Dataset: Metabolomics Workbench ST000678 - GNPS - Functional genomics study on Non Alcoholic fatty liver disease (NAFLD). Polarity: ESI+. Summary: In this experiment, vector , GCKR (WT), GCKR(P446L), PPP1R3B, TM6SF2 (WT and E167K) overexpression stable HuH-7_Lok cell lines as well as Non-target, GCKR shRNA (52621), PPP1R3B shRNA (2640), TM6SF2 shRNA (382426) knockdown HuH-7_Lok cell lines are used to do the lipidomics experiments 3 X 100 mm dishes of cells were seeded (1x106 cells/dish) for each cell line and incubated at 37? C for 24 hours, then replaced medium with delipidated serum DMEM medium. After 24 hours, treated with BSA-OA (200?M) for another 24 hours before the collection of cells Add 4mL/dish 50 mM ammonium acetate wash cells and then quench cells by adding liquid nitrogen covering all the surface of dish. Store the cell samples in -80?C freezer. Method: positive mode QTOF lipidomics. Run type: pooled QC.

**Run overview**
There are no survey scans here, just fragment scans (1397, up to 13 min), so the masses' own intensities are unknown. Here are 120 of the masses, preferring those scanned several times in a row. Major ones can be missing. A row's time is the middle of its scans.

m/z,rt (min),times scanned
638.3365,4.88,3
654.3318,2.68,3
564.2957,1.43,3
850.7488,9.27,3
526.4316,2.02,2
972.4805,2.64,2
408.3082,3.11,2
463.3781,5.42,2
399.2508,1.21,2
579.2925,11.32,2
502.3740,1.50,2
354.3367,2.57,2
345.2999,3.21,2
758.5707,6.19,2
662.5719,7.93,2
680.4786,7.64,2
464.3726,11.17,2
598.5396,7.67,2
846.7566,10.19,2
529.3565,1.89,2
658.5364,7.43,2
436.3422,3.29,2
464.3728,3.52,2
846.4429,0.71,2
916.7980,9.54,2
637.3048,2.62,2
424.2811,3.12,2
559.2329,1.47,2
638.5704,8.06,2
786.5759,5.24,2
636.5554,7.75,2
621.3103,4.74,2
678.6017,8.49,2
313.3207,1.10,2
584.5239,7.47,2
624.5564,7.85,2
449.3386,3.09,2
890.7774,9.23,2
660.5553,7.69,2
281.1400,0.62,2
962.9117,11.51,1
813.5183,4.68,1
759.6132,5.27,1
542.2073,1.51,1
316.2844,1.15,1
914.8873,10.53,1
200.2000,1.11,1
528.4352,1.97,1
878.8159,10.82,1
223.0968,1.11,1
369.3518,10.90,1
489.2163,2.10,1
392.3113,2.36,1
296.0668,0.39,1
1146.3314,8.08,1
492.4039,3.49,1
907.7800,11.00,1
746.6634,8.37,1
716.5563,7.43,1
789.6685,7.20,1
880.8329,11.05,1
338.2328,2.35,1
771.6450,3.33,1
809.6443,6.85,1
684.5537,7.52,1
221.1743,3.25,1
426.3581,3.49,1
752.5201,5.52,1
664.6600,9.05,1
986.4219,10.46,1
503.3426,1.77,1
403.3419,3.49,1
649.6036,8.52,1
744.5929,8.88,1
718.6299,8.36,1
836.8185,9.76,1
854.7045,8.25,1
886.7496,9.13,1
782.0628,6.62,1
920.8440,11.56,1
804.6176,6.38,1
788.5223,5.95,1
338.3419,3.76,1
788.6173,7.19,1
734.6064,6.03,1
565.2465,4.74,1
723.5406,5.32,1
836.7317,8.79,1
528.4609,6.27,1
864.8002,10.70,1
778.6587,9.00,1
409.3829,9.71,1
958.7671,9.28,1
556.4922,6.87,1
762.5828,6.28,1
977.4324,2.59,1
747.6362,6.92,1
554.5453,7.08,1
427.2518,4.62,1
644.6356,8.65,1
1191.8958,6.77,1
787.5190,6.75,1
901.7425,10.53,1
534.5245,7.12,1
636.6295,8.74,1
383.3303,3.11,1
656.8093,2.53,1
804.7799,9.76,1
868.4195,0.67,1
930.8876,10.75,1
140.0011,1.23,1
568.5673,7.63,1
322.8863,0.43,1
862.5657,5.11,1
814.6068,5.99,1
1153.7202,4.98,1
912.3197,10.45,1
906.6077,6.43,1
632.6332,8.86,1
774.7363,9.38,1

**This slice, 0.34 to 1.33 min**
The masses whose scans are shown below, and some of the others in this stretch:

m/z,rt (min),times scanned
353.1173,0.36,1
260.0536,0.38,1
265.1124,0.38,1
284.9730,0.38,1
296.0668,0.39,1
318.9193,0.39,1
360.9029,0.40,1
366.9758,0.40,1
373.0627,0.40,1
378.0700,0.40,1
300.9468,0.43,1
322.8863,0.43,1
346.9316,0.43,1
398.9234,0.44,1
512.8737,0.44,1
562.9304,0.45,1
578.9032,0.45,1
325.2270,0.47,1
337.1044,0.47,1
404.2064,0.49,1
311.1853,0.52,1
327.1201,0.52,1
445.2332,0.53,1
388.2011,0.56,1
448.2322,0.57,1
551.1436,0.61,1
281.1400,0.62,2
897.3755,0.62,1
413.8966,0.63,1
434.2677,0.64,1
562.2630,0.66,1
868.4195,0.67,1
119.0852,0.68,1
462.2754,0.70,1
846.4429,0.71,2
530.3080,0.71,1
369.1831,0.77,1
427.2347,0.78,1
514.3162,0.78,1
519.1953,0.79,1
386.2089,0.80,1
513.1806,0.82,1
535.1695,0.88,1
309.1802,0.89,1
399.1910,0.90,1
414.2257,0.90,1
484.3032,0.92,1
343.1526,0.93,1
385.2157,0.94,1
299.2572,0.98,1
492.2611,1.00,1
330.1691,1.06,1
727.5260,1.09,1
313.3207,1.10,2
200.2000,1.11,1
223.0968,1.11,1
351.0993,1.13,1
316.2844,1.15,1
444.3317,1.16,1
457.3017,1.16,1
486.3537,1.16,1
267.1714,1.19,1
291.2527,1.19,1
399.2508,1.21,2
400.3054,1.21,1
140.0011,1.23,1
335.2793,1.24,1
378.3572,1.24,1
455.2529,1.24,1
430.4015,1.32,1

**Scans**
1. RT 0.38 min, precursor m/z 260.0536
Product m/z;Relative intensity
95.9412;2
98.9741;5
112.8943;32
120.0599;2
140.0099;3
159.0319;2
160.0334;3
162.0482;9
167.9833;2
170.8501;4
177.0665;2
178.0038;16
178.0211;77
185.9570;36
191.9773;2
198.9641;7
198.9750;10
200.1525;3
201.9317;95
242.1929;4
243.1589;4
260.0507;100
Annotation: Likely inorganic or metal-containing ion. Estimated probability 0.80.

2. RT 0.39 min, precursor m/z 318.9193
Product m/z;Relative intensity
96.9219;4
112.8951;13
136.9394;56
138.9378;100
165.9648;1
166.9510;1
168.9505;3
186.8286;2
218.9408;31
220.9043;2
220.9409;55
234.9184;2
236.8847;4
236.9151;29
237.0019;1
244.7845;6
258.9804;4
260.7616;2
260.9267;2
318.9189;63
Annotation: Likely inorganic or metal-containing ion. Estimated probability 0.80.

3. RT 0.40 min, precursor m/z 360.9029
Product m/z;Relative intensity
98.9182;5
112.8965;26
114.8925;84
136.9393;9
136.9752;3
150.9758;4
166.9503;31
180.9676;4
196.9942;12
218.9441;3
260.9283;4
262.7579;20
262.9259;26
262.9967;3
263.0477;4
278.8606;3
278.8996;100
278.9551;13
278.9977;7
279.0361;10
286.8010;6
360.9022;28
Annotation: Likely inorganic or metal-containing ion. Estimated probability 0.80.

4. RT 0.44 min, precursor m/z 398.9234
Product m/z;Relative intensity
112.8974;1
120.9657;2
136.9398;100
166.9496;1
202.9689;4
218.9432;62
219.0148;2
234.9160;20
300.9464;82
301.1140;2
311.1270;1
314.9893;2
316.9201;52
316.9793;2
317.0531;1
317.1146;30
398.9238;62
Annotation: Likely inorganic or metal-containing ion. Estimated probability 0.80.

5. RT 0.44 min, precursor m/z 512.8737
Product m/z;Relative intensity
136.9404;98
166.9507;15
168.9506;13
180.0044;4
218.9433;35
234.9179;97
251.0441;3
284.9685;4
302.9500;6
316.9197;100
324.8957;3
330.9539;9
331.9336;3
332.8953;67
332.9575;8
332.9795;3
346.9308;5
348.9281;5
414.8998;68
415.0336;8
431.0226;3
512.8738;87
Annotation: Likely inorganic or metal-containing ion. Estimated probability 0.80.

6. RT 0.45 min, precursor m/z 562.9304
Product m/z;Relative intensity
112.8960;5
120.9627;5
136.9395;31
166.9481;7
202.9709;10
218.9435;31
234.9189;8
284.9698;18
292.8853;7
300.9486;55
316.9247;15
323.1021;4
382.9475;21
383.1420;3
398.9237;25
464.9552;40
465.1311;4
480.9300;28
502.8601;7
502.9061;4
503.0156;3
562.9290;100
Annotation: Likely inorganic or metal-containing ion. Estimated probability 0.80.

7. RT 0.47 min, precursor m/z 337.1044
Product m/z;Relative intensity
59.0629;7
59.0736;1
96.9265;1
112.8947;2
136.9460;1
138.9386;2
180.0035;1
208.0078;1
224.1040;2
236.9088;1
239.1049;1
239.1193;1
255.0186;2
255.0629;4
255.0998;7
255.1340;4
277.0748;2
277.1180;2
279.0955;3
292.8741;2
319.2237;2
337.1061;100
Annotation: Ion formula probably C18H18NaO5+.

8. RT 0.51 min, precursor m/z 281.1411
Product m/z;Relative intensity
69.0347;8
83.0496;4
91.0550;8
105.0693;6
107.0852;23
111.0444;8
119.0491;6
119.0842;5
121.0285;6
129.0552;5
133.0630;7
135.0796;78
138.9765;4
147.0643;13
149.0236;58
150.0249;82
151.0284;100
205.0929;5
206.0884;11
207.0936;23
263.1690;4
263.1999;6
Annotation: By mass alone: 107.0852 C8H11+, 105.0693 C8H9+, 91.0550 C7H7+. No confident formula. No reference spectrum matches.

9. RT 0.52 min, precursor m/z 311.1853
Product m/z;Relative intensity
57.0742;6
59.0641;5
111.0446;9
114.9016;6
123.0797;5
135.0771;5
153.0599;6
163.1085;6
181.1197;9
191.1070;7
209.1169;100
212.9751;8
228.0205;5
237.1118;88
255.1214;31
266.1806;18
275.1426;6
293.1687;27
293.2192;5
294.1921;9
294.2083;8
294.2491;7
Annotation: Mass differences fit C4H8 to 255.1214. Candidate ion formulas, none certain: C17H27O5+, score 0.63. Top candidate: [M+H]+ of C17H26O5. Assuming C17H27O5+: peaks explained: 255.1214 C13H19O5+, 237.1118 C13H17O4+, 209.1169 C12H17O3+, 191.1070 C12H15O2+, 123.0797 C8H11O+, 111.0446 C6H7O2+. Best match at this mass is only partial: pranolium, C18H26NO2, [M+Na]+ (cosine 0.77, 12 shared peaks).

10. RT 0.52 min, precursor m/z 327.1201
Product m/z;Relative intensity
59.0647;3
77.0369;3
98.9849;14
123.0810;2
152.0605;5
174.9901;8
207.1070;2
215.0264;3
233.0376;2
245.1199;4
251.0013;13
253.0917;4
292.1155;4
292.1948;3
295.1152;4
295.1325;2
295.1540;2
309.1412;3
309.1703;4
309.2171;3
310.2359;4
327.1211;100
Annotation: By mass alone: 123.0810 C8H11O+. No confident formula. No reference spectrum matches.

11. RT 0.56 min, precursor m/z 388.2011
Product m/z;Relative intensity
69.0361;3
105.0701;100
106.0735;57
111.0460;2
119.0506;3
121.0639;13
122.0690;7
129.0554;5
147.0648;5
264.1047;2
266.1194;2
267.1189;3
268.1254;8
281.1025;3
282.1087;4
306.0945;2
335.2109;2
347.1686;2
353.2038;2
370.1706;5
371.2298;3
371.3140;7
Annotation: By mass alone: 129.0554 C6H9O3+, 105.0701 C8H9+. No confident formula. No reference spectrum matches.

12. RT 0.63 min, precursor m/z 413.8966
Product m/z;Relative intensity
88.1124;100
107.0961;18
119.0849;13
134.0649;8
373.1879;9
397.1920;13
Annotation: By mass alone: 119.0849 C9H11+, 88.1124 C5H14N+. No confident formula. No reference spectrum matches.

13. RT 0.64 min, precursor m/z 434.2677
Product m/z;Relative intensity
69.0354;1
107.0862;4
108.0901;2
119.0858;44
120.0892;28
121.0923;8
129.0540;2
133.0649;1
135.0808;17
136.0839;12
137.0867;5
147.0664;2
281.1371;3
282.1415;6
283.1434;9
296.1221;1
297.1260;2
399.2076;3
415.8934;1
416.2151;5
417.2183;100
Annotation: By mass alone: 135.0808 C9H11O+, 119.0858 C9H11+. No confident formula. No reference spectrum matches.

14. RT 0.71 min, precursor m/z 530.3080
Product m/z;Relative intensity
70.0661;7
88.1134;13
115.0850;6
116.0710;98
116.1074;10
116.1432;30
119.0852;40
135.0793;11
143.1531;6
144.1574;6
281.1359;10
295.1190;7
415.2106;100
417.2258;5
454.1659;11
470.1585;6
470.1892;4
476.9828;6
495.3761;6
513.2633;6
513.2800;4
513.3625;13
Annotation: By mass alone: 119.0852 C9H11+, 116.1432 C7H18N+, 116.1074 C6H14NO+, 116.0710 C5H10NO2+. Candidate ion formulas, none certain: C25H44N3O9+, score 0.29. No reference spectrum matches.

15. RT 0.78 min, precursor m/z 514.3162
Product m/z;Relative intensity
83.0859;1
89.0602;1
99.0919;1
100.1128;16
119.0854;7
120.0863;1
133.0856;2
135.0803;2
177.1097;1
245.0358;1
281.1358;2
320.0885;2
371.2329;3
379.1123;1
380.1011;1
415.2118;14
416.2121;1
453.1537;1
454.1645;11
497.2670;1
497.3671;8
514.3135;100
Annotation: By mass alone: 119.0854 C9H11+, 100.1128 C6H14N+, 99.0919 C5H11N2+, 89.0602 C4H9O2+, 83.0859 C6H11+. No confident formula. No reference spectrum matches.

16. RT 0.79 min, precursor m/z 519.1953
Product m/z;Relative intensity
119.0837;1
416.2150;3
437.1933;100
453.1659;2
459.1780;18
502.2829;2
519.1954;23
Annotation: Candidate ion formulas, none certain: C23H32N2NaO10+, score 0.17. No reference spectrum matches.

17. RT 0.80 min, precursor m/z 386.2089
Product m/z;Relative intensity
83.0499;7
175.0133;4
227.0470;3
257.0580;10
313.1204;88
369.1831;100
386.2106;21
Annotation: Ion formula probably C19H33NO5P+. Estimated probability 0.57.
Peak formulas, by exact mass:
- 83.0499 C5H7O+
- 257.0580 C11H14O5P+
- 313.1204 C15H22O5P+
- 369.1831 C19H30O5P+
- 386.2106 precursor

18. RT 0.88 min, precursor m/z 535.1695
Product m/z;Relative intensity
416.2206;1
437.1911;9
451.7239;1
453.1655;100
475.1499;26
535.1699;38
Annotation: Mass differences fit C2H4O2 to 475.1499. Candidate ion formulas, none certain: C25H33ClNaO9+, score 0.11. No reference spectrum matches.

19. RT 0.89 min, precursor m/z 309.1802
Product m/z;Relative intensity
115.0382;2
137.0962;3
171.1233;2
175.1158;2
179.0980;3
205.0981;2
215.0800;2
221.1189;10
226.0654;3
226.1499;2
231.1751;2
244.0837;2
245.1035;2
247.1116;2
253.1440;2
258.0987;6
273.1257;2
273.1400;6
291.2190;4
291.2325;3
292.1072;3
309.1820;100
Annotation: By mass alone: 171.1233 C7H15N4O+, 137.0962 C9H13O+, 115.0382 C5H7O3+. No confident formula. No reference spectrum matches.

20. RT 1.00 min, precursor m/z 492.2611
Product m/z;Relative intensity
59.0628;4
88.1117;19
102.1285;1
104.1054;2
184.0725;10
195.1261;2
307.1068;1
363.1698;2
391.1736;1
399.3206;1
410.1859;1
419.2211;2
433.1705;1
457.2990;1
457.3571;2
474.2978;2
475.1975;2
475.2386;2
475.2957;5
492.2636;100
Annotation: By mass alone: 102.1285 C6H16N+, 88.1117 C5H14N+. No confident formula. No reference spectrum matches.

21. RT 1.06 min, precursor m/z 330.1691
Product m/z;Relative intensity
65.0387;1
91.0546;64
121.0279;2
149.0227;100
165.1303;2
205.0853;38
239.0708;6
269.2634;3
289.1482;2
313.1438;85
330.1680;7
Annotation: Benzyl butyl phthalate, CCCCOC(=O)c1ccccc1C(=O)OCc1ccccc1 or a close isomer (C19H20O4, [M+NH4]+). Estimated probability 0.99.
Peak formulas, by exact mass:
- 91.0546 C7H7+
- 149.0227 C8H5O3+
- 205.0853 C12H13O3+
- 313.1438 C19H21O4+
- 330.1680 precursor

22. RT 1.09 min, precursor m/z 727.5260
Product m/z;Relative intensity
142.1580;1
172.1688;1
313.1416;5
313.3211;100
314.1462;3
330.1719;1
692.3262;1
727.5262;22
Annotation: Candidate ion formulas, none certain: C43H71N2O7+, score 0.12. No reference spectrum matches.

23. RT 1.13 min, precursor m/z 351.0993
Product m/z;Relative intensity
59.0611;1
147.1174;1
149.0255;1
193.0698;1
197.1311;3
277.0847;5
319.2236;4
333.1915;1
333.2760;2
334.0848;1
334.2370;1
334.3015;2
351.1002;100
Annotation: Comes out with scan 21, and together they fit one molecule, C19H20O4, as [M+NH4]+ there and [M+K]+ here. That would make the ion C19H20KO4+.

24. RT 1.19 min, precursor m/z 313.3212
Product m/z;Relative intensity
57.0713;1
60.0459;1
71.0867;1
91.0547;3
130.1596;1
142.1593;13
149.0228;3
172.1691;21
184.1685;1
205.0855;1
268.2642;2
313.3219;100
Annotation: Ion C19H41N2O+, likely [M+H]+ of C19H40N2O; structure open. Estimated probability 0.87.
Peak formulas, by exact mass:
- 91.0547 C7H7+
- 142.1593 C9H20N+
- 172.1691 C10H22NO+
- 184.1685 C11H22NO+
- 268.2642 C17H34NO+
- 313.3219 precursor

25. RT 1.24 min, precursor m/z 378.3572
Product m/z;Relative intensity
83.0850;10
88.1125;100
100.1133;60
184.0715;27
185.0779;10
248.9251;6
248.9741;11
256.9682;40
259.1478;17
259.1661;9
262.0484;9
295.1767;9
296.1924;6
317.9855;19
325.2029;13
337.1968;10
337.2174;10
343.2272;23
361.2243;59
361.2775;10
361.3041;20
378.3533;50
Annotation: By mass alone: 88.1125 C5H14N+, 83.0850 C6H11+. No confident formula. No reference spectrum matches.

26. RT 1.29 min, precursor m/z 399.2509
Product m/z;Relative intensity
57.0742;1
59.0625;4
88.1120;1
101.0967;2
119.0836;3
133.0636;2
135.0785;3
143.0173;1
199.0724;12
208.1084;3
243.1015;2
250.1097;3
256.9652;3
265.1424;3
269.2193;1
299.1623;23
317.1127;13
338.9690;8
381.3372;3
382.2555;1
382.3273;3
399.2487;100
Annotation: [M+H]+ of C18H39O7P; best candidate, uncertain: Tri(butoxyethyl)phosphate, CCCCOCCOP(=O)(OCCOCCCC)OCCOCCCC.

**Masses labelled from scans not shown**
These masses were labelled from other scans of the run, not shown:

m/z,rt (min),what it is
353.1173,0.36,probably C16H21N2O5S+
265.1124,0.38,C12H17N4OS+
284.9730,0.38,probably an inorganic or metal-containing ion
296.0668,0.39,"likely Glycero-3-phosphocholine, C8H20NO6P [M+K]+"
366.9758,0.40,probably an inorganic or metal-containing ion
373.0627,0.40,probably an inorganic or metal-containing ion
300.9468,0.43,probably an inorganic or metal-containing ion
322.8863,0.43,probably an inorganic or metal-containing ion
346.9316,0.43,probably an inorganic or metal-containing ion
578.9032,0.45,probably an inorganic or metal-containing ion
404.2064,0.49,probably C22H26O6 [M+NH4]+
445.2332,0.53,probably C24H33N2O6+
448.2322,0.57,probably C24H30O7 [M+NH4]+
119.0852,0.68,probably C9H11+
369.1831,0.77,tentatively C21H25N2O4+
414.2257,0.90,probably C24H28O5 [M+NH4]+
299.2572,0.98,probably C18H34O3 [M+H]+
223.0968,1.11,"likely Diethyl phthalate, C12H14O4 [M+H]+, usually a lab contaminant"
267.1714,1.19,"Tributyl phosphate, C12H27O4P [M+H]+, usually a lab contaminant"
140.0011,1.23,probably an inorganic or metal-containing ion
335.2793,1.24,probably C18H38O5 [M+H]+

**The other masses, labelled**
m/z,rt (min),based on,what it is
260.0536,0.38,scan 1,probably an inorganic or metal-containing ion
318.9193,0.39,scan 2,probably an inorganic or metal-containing ion
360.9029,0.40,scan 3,probably an inorganic or metal-containing ion
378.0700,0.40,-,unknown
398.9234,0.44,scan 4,probably an inorganic or metal-containing ion
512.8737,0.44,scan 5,probably an inorganic or metal-containing ion
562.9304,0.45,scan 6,probably an inorganic or metal-containing ion
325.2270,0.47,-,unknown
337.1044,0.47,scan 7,tentatively C18H18NaO5+
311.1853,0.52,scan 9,unknown
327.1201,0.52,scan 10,unknown
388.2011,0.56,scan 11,unknown
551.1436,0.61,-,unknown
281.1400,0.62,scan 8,unknown
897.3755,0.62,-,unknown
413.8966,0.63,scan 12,unknown
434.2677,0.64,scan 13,unknown
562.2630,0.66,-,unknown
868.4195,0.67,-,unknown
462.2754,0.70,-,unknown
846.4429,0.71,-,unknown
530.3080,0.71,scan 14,unknown
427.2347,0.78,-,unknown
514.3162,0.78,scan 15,unknown
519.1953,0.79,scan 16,unknown
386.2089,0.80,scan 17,tentatively C19H33NO5P+
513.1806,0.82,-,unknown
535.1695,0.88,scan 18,unknown
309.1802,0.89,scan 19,unknown
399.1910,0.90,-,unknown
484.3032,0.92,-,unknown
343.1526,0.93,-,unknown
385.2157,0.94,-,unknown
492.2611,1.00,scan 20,unknown
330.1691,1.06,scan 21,"Benzyl butyl phthalate or an isomer, C19H20O4 [M+NH4]+, usually a lab contaminant"
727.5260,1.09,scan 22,unknown
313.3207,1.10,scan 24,probably C19H40N2O [M+H]+
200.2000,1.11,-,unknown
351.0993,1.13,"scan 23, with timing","probably [M+K]+ of the molecule that gives 330.1691 (Benzyl butyl phthalate or an isomer), usually a lab contaminant"
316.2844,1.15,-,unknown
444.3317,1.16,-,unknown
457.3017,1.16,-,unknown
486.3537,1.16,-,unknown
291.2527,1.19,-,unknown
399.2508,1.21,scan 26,"tentatively Tri(butoxyethyl)phosphate, C18H39O7P [M+H]+, usually a lab contaminant"
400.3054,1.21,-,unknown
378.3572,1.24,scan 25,unknown
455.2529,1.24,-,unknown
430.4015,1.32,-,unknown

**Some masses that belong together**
- At 1.06 min, 2 masses probably come from one molecule, Benzyl butyl phthalate or an isomer (C19H20O4), usually a lab contaminant: 330.1691 [M+NH4]+ and 351.0993 [M+K]+.